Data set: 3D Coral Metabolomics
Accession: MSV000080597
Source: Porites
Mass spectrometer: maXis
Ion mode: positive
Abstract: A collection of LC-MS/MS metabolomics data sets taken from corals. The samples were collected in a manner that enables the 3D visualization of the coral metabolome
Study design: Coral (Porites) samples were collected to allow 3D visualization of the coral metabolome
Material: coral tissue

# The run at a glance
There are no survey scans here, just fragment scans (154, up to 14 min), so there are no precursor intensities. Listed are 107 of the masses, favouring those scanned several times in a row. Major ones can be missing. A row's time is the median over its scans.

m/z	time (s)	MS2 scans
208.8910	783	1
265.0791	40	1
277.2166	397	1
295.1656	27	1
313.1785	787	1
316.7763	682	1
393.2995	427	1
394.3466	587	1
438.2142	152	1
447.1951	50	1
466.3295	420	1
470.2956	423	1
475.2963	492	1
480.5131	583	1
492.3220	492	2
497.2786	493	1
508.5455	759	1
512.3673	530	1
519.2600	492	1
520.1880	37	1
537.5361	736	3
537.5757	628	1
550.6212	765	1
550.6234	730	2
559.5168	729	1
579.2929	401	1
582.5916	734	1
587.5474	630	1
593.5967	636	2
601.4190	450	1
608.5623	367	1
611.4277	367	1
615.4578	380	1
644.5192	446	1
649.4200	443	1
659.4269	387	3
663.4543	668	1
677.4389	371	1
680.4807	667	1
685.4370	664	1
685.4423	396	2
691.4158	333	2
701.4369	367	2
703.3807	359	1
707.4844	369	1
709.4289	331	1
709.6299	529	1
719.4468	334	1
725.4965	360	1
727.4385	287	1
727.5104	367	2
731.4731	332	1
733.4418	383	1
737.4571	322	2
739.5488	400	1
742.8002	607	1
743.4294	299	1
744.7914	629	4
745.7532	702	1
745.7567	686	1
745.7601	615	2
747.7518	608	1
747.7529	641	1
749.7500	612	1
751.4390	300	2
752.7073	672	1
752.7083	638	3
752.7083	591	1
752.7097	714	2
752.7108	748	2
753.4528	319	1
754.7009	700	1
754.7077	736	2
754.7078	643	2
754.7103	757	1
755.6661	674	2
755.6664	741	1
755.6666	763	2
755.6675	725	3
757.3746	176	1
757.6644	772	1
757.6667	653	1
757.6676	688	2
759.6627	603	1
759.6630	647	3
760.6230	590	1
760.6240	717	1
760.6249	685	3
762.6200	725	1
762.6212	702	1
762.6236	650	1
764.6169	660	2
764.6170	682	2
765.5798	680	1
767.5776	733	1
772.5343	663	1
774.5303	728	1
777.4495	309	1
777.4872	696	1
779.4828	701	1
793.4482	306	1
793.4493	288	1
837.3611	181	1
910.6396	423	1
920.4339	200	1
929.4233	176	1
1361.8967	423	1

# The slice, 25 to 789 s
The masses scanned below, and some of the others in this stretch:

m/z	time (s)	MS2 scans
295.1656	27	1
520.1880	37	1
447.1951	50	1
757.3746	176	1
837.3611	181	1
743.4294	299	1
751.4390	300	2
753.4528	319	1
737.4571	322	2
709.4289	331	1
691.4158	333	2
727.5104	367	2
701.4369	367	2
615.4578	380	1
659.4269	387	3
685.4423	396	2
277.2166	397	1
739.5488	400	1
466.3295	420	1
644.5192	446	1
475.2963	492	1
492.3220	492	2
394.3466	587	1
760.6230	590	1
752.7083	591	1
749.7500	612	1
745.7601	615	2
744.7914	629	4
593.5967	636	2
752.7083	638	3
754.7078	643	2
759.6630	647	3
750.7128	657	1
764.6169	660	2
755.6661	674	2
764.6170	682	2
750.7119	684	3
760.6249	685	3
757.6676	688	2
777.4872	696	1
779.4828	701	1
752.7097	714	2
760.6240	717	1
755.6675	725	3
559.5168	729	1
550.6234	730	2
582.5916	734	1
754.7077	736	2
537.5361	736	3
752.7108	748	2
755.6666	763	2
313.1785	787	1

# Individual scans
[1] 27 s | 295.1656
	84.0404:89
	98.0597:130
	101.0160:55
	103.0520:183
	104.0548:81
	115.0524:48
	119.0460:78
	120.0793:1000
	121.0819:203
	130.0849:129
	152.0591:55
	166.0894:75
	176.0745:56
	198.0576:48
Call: Ion C15H23N2O4+, likely [M+H]+ of C15H22N2O4; structure open. Class: Carboxylic acids and derivatives.
Ranked candidates for C15H22N2O4 [M+H]+: CC(C)C(NC(=O)C(O)C(N)Cc1ccccc1)C(=O)O, p=0.25 | CCCC(NC(=O)C(O)C(N)Cc1ccccc1)C(=O)O, p=0.07 | other, p=0.68
Peak formulas, by exact mass: 130.0849: C6H12NO2+ | 119.0460: C3H7N2O3+ | 98.0597: C5H8NO+

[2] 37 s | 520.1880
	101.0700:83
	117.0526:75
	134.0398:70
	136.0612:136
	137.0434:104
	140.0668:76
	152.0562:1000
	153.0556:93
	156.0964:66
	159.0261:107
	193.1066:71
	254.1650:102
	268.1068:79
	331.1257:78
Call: Low-mass fragments fit 101.0700 C4H9N2O+. Formula candidates: C19H30N5O12+ 0.15.

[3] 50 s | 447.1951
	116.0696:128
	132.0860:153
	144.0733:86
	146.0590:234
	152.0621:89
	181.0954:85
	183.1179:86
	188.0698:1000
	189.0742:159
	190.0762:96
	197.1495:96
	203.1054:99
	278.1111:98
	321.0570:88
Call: Low-mass fragments fit 116.0696 C5H10NO2+.

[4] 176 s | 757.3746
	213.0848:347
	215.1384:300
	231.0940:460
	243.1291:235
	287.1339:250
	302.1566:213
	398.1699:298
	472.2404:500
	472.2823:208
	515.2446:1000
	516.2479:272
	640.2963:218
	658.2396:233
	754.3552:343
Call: Unassigned.

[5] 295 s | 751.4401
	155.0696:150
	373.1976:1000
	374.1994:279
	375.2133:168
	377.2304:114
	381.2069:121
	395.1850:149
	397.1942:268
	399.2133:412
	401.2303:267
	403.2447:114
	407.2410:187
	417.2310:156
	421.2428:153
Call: Formula candidates: C37H68O13P+ 0.15.

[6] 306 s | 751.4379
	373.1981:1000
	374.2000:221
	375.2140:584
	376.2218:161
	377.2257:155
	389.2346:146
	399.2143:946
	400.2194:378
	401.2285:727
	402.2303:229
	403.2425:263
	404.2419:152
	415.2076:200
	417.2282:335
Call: Best ion formula, uncertain: C42H64NaO10+.
Peak formulas, by exact mass: 415.2076: C22H32NaO6+ | 389.2346: C23H33O5+

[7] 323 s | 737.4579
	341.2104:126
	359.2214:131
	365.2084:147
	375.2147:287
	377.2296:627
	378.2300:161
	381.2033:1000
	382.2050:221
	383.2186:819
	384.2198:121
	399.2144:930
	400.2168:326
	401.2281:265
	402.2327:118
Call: Formula candidates: C37H70O12P+ 0.09.

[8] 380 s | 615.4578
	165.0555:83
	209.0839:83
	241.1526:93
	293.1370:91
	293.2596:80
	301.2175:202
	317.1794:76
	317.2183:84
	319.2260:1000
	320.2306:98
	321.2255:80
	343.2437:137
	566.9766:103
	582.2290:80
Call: Best ion formula, uncertain: C36H64NaO6+. The call may need more than this one scan.
Peak formulas, by exact mass: 343.2437: C17H36NaO5+ | 321.2255: C16H33O6+ | 301.2175: C20H29O2+ | 165.0555: C9H9O3+

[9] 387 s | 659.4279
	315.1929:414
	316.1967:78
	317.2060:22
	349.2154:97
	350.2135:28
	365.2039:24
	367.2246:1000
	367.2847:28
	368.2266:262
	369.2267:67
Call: Best ion formula, uncertain: C40H60NaO6+. This scan alone may not settle the call.

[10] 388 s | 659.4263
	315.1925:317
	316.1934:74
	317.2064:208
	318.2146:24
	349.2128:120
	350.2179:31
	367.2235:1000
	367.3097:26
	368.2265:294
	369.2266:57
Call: Best ion formula, uncertain: C40H60NaO6+. This scan alone may not settle the call.
Peak formulas, by exact mass: 367.2235: C22H32NaO3+ | 349.2128: C22H30NaO2+ | 317.2064: C18H30NaO3+ | 315.1925: C18H28NaO3+

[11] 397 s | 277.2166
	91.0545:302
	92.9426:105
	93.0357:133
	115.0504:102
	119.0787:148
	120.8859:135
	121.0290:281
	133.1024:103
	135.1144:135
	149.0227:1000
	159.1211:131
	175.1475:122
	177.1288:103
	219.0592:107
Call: Best ion formula, uncertain: C18H29O2+. Much of the strong signal is not assigned to this ion.

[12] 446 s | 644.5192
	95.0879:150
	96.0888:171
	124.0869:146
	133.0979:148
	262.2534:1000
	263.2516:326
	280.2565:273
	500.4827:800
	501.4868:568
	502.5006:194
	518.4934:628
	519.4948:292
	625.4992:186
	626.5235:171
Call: No confident match or formula.

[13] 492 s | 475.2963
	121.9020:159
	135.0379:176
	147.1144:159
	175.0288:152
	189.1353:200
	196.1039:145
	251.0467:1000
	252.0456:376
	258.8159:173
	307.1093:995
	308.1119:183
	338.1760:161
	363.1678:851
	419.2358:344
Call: Best ion formula, uncertain: C28H44O4P+. This scan alone may not settle the call. Much of the strong signal is not assigned to this ion.

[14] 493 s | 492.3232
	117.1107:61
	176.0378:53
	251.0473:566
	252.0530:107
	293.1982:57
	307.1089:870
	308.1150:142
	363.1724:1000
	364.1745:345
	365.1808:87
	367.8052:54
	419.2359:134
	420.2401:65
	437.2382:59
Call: [M+NH4]+ of C28H43O4P; best candidate, uncertain: bis(2,4-ditert-butylphenyl) hydrogen phosphate, CC(C)(C)c1ccc(OP(=O)(O)Oc2ccc(C(C)(C)C)cc2C(C)(C)C)c(C(C)(C)C)c1. Class: Organic phosphoric acids and derivatives.
Ranked candidates for C28H43O4P [M+NH4]+: bis(2,4-ditert-butylphenyl) hydrogen phosphate, CC(C)(C)c1ccc(OP(=O)(O)Oc2ccc(C(C)(C)C)cc2C(C)(C)C)c(C(C)(C)C)c1, p=0.59 | bis(2,6-ditert-butylphenyl) hydrogen phosphate, CC(C)(C)c1cccc(C(C)(C)C)c1OP(=O)(O)Oc1c(C(C)(C)C)cccc1C(C)(C)C, p=0.04 | bis(3,5-ditert-butylphenyl) hydrogen phosphate, CC(C)(C)c1cc(OP(=O)(O)Oc2cc(C(C)(C)C)cc(C(C)(C)C)c2)cc(C(C)(C)C)c1, p=0.03 | other, p=0.34
Peak formulas, by exact mass: 419.2359: C24H36O4P+ loss of C4H11N | 363.1724: C20H28O4P+ | 307.1089: C16H20O4P+

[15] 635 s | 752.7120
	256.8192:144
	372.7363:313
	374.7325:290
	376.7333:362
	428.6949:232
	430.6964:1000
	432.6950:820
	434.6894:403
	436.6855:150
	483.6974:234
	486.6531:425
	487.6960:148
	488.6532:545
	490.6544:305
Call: Best ion formula, uncertain: C47H94NO5+.

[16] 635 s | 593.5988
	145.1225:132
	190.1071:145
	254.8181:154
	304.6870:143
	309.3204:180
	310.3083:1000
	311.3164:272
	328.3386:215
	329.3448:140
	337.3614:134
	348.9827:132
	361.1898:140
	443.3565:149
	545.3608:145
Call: Best ion formula, uncertain: C38H77N2O2+. Much of the strong signal is not assigned to this ion.

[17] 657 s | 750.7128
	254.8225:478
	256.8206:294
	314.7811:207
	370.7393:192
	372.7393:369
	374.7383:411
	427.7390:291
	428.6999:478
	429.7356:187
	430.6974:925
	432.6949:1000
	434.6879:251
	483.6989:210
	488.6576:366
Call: Best ion formula, uncertain: C51H92NO2+. Much of the strong signal is not assigned to this ion.

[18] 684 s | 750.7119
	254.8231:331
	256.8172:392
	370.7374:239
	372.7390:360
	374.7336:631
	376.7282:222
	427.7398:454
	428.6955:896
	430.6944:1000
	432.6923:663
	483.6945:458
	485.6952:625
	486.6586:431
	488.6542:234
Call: Best ion formula, uncertain: C51H92NO2+. Much of the strong signal is not assigned to this ion.

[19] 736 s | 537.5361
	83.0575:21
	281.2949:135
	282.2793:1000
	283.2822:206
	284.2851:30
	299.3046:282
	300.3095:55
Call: Ion C34H69N2O2+, likely [M+H]+ of C34H68N2O2; structure open. This scan alone may not settle the call.
Ranked candidates for C34H68N2O2 [M+H]+: N-[2-(hexadecanoylamino)ethyl]hexadecanamide, CCCCCCCCCCCCCCCC(=O)NCCNC(=O)CCCCCCCCCCCCCCC, p=0.27 | 2-hexyl-N-[2-(2-hexyldecanoylamino)ethyl]decanamide, CCCCCCCCC(CCCCCC)C(=O)NCCNC(=O)C(CCCCCC)CCCCCCCC, p=0.03 | other, p=0.70
Peak formulas, by exact mass: 299.3046: C18H39N2O+ | 282.2793: C18H36NO+ | 281.2949: C18H37N2+

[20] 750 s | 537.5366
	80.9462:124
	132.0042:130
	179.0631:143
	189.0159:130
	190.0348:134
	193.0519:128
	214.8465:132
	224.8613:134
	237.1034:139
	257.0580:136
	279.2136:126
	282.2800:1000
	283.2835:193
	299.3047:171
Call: Best ion formula, uncertain: C34H69N2O2+. The call may need more than this one scan. Much of the strong signal is not assigned to this ion.

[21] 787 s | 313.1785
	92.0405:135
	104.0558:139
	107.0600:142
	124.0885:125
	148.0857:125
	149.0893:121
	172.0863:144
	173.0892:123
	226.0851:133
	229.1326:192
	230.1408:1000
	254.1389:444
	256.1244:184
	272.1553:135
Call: Low-mass fragments fit 107.0600 C6H7N2+.

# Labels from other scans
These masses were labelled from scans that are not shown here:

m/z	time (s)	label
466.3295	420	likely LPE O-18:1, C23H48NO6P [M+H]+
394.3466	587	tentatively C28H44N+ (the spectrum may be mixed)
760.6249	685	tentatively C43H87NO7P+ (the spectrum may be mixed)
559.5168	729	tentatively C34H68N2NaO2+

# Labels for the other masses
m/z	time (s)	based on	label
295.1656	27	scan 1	probably C15H22N2O4 [M+H]+
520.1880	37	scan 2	unknown
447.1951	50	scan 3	unknown
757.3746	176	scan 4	unknown
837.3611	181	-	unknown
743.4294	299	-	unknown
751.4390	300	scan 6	tentatively C42H64NaO10+
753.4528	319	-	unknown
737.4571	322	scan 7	unknown
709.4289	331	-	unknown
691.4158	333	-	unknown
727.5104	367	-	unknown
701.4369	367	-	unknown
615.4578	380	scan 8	tentatively C36H64NaO6+
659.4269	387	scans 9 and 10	tentatively C40H60NaO6+
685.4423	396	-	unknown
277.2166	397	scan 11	tentatively C18H29O2+ (the spectrum may be mixed)
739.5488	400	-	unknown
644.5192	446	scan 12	unknown
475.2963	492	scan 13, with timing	probably [M+H]+ of the molecule that gives 492.3220 (C28H43O4P), usually a lab contaminant
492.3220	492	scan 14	tentatively bis(2,4-ditert-butylphenyl) hydrogen phosphate, C28H43O4P [M+NH4]+, usually a lab contaminant
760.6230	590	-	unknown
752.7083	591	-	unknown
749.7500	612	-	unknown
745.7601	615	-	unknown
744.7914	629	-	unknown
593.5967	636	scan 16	tentatively C38H77N2O2+ (the spectrum may be mixed)
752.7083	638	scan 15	tentatively C47H94NO5+
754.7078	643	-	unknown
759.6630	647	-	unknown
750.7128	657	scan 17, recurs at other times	tentatively C51H92NO2+ (the spectrum may be mixed) (perhaps background, or a peak's tail)
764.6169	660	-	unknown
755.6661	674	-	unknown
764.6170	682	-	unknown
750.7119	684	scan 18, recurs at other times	tentatively C51H92NO2+ (the spectrum may be mixed) (perhaps background, or a peak's tail)
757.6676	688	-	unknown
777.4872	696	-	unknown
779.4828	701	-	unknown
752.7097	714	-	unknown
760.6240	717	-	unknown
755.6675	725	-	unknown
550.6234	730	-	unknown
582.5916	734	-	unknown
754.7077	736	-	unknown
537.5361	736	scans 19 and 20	probably C34H68N2O2 [M+H]+
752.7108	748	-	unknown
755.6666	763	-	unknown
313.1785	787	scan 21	unknown

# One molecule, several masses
- At 492 s, 2 masses probably come from one molecule, tentatively bis(2,4-ditert-butylphenyl) hydrogen phosphate (C28H43O4P), usually a lab contaminant: 492.3220 [M+NH4]+ and 475.2963 [M+H]+.